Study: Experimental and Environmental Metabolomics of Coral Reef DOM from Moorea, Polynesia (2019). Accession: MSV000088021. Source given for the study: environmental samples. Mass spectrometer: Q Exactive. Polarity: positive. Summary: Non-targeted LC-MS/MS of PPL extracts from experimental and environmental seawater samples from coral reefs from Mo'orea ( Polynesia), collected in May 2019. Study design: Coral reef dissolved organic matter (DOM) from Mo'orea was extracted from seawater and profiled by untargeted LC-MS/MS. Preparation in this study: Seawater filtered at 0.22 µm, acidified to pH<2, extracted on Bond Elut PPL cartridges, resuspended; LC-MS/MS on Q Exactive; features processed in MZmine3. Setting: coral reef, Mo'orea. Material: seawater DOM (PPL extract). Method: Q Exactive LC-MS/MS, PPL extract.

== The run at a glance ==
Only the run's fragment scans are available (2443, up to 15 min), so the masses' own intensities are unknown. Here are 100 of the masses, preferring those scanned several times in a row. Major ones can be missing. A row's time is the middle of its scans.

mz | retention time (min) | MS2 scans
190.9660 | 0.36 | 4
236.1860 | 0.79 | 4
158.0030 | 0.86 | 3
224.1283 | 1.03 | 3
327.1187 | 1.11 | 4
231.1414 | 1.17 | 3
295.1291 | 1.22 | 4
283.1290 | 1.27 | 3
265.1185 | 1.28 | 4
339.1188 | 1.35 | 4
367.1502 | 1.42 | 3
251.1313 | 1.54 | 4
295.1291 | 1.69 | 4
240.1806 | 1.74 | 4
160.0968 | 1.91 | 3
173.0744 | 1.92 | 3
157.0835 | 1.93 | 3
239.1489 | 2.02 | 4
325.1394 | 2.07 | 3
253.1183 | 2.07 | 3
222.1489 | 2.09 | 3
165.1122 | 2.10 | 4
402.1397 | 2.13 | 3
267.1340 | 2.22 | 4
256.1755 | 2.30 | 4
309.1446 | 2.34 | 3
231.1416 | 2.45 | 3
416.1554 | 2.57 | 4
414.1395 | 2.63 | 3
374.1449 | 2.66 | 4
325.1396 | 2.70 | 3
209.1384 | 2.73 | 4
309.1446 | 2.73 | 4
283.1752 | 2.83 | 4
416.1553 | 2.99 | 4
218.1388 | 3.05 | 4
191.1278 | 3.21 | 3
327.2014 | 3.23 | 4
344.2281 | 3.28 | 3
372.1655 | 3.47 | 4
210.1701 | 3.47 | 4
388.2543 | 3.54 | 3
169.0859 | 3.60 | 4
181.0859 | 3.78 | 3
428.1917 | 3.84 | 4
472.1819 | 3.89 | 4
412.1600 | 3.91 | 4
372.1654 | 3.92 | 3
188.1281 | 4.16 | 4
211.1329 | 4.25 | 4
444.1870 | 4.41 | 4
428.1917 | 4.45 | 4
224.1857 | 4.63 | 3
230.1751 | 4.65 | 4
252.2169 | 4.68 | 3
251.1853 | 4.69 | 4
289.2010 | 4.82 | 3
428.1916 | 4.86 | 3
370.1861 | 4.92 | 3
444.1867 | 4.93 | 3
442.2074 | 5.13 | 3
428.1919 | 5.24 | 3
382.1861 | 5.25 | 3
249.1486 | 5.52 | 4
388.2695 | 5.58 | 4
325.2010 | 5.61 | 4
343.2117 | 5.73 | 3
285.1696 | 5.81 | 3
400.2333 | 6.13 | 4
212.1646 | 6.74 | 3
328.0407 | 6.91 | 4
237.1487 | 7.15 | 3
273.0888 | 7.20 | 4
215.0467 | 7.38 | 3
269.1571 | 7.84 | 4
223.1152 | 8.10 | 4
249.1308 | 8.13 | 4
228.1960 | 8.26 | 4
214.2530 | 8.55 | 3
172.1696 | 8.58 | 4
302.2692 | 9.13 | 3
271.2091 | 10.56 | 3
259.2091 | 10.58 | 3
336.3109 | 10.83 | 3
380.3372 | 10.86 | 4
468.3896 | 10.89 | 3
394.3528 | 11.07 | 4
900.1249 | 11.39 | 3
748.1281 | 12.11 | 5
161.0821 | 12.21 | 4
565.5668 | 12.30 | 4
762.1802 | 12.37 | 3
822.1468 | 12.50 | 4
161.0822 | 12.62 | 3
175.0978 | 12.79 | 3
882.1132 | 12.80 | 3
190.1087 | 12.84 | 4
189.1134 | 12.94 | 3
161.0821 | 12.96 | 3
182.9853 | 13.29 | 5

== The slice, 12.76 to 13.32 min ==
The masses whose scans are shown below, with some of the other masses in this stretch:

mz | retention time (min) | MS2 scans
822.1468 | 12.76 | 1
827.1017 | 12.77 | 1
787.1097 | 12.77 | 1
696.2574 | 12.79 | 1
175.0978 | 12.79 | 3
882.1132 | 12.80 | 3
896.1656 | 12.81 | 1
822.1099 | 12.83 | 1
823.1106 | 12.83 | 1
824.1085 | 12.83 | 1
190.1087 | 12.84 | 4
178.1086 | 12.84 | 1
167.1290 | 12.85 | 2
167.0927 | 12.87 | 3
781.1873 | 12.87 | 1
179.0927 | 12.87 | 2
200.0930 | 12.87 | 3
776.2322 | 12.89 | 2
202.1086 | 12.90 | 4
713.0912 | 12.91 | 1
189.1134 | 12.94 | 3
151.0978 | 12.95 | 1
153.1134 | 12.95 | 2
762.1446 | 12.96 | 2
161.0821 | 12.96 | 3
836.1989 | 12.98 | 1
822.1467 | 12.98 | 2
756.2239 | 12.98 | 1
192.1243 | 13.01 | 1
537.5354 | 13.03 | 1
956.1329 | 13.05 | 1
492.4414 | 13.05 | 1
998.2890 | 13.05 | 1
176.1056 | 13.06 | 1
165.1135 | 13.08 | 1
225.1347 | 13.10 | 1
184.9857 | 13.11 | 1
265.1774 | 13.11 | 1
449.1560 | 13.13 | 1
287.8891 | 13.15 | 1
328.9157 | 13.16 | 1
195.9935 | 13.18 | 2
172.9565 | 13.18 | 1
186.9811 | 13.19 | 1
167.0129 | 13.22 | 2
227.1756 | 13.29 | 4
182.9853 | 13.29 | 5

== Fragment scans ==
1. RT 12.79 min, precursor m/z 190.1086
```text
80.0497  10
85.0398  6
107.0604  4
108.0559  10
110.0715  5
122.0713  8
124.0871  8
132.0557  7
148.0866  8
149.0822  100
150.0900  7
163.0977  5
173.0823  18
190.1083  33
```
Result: Ion formula C9H12N5+; adduct and structure open.
Peak assignments:
  80.0497 C5H6N+
  108.0559 C5H6N3+
  110.0715 C5H8N3+
  122.0713 C6H8N3+
  124.0871 C6H10N3+
  132.0557 C7H6N3+
  148.0866 C8H10N3+
  149.0822 C7H9N4+
  163.0977 C8H11N4+
  173.0823 C9H9N4+
  190.1083 C9H12N5+ precursor

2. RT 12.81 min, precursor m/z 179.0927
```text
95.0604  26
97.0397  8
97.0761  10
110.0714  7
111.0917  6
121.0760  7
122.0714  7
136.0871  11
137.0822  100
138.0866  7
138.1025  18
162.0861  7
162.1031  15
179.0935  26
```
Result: Likely formula C8H10N4O ([M+H]+, ion C8H11N4O+).
Peak assignments:
  95.0604 C5H7N2+
  97.0397 C4H5N2O+
  97.0761 C5H9N2+
  110.0714 C5H8N3+
  111.0917 C6H11N2+
  121.0760 C7H9N2+
  122.0714 C6H8N3+
  136.0871 C7H10N3+
  137.0822 C6H9N4+
  179.0935 C8H11N4O+ precursor

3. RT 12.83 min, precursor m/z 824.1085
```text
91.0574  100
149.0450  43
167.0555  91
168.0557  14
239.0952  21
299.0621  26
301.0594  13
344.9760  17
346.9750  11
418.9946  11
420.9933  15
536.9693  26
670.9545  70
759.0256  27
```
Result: Low-mass fragments fit 168.0557 C10H6N3+, 149.0450 C5H9O5+.

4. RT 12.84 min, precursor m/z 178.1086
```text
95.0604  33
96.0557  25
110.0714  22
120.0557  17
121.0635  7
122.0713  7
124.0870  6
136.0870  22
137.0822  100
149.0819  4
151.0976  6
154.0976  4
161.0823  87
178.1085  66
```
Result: Ion formula C8H12N5+; adduct and structure open.
Peak assignments:
  95.0604 C5H7N2+
  96.0557 C4H6N3+
  110.0714 C5H8N3+
  120.0557 C6H6N3+
  122.0713 C6H8N3+
  124.0870 C6H10N3+
  136.0870 C7H10N3+
  137.0822 C6H9N4+
  149.0819 C7H9N4+
  151.0976 C7H11N4+
  161.0823 C8H9N4+
  178.1085 C8H12N5+ precursor

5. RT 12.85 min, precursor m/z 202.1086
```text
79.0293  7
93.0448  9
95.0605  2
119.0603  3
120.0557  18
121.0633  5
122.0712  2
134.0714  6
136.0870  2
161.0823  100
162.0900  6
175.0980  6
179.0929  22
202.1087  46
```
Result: Ion formula C10H12N5+; adduct and structure open.
Peak assignments:
  79.0293 C4H3N2+
  93.0448 C5H5N2+
  120.0557 C6H6N3+
  134.0714 C7H8N3+
  161.0823 C8H9N4+
  175.0980 C9H11N4+
  202.1087 C10H12N5+ precursor

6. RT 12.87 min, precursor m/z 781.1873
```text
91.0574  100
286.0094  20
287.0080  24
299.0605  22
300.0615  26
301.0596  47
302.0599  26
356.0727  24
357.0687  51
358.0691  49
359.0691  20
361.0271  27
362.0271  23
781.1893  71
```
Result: No confident match or formula.

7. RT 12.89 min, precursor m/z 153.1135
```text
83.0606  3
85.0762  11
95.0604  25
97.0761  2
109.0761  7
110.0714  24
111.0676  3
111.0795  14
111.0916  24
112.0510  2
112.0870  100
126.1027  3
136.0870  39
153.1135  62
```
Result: Ion formula C7H13N4+; adduct and structure open.
Peak assignments:
  85.0762 C4H9N2+
  95.0604 C5H7N2+
  109.0761 C6H9N2+
  110.0714 C5H8N3+
  111.0916 C6H11N2+
  112.0870 C5H10N3+
  136.0870 C7H10N3+
  153.1135 C7H13N4+ precursor

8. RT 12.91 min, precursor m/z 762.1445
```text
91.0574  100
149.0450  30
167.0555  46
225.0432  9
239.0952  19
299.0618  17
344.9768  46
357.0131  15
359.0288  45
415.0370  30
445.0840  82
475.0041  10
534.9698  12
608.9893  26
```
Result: Likely siloxane background ion.

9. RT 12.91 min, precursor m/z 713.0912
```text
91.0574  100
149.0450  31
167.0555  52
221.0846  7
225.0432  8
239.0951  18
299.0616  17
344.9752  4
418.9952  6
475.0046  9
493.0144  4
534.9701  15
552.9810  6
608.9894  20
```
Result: Likely siloxane background ion.

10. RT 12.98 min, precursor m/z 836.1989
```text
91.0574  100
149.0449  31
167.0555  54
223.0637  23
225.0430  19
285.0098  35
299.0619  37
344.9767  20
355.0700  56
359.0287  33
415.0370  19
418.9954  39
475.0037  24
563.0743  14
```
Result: Likely siloxane background ion.

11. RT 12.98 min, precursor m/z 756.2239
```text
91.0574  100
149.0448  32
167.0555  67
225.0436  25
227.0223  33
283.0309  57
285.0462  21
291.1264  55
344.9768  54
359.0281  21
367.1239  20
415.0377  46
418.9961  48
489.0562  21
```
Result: Low-mass fragments fit 149.0448 C5H9O5+.

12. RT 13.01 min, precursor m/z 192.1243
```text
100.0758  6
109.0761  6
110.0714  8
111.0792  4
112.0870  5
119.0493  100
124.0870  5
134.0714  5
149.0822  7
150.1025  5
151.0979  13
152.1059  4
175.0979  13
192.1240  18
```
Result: Ion formula probably C9H14N5+.

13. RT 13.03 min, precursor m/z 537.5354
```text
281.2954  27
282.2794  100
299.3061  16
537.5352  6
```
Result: [M+H]+ of C34H68N2O2; probably N-[2-(hexadecanoylamino)ethyl]hexadecanamide, CCCCCCCCCCCCCCCC(=O)NCCNC(=O)CCCCCCCCCCCCCCC or a near isomer. Class: Fatty Acyls.
Peak assignments:
  281.2954 C18H37N2+
  282.2794 C18H36NO+
  299.3061 C18H39N2O+
  537.5352 C34H69N2O2+ precursor

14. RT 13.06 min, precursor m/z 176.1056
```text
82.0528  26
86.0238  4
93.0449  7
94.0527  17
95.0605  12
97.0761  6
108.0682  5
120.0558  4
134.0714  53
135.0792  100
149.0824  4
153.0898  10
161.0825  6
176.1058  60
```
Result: Low-mass fragments fit 161.0825 C8H9N4+, 134.0714 C7H8N3+.

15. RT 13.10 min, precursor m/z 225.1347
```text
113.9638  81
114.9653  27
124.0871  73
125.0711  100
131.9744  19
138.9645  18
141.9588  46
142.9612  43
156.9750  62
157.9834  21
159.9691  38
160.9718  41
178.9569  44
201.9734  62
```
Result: Ion formula probably C10H17N4O2+. Another ion of the same compound would help confirm this. Some main peaks are unassigned, so the spectrum may be mixed.

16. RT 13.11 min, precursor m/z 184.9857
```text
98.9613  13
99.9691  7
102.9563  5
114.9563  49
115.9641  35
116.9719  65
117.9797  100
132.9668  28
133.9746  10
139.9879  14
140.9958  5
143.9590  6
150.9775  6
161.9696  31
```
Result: Likely inorganic or metal-containing ion.

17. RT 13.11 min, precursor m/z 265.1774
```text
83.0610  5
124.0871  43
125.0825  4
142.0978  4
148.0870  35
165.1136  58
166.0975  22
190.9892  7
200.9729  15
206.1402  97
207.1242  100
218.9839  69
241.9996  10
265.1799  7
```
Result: Low-mass fragments fit 166.0975 C8H12N3O+, 165.1136 C8H13N4+, 148.0870 C8H10N3+, 124.0871 C6H10N3+.

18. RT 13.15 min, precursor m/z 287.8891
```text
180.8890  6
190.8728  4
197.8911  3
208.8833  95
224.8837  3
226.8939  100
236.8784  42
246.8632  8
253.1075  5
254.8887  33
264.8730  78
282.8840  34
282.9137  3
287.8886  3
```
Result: Likely inorganic or metal-containing ion.

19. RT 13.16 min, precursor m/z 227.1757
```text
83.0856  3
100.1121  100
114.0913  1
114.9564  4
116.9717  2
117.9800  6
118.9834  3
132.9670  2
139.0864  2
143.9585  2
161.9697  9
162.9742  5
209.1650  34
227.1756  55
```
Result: Likely formula C12H22N2O2 ([M+H]+, ion C12H23N2O2+).
Structure candidates for C12H22N2O2 [M+H]+, most likely first:
  1,8-diazacyclotetradecane-2,7-dione, O=C1CCCCC(=O)NCCCCCCN1 0.44
  something else 0.56
Peak assignments:
  100.1121 C6H14N+
  209.1650 C12H21N2O+
  227.1756 C12H23N2O2+ precursor

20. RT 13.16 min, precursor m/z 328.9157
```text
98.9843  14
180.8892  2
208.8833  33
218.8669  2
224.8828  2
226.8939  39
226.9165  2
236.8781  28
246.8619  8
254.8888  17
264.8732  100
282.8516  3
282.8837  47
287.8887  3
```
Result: Likely inorganic or metal-containing ion.

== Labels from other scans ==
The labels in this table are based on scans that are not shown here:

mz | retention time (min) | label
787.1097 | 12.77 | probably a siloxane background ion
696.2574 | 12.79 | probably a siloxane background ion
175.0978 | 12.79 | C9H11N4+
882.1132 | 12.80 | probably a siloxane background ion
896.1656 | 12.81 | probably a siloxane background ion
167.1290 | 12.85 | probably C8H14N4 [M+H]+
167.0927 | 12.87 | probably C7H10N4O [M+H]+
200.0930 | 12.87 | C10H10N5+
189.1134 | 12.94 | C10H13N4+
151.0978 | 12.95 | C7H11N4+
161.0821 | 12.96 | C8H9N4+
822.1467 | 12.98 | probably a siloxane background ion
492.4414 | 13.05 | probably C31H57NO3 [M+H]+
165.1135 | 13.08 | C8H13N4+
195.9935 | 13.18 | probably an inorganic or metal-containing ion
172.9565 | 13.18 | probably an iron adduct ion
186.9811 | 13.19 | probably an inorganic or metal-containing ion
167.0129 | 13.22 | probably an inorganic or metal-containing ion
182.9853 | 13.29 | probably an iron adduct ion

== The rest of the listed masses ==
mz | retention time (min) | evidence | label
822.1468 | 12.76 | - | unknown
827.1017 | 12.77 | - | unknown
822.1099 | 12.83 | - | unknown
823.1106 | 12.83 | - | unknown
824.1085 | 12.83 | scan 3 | unknown
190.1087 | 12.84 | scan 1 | C9H12N5+
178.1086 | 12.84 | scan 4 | C8H12N5+
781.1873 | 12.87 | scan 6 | unknown
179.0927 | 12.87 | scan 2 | probably C8H10N4O [M+H]+
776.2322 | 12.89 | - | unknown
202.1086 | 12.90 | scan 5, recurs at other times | C10H12N5+ (perhaps background, or a peak's tail)
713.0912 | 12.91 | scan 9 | probably a siloxane background ion
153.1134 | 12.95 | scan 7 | C7H13N4+
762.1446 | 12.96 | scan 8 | probably a siloxane background ion
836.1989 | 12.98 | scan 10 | probably a siloxane background ion
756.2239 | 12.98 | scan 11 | unknown
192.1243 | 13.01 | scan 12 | tentatively C9H14N5+
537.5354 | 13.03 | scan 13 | likely N-[2-(hexadecanoylamino)ethyl]hexadecanamide or an isomer, C34H68N2O2 [M+H]+, usually a lab contaminant
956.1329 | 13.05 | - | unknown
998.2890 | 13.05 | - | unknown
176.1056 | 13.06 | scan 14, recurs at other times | unknown (perhaps background, or a peak's tail)
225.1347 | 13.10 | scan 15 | tentatively C10H17N4O2+ (the spectrum may be mixed)
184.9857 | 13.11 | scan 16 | probably an inorganic or metal-containing ion
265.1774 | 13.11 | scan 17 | unknown
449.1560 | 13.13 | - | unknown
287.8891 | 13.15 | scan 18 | probably an inorganic or metal-containing ion
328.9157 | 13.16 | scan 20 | probably an inorganic or metal-containing ion
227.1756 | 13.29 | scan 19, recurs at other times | probably C12H22N2O2 [M+H]+ (perhaps background, or a peak's tail)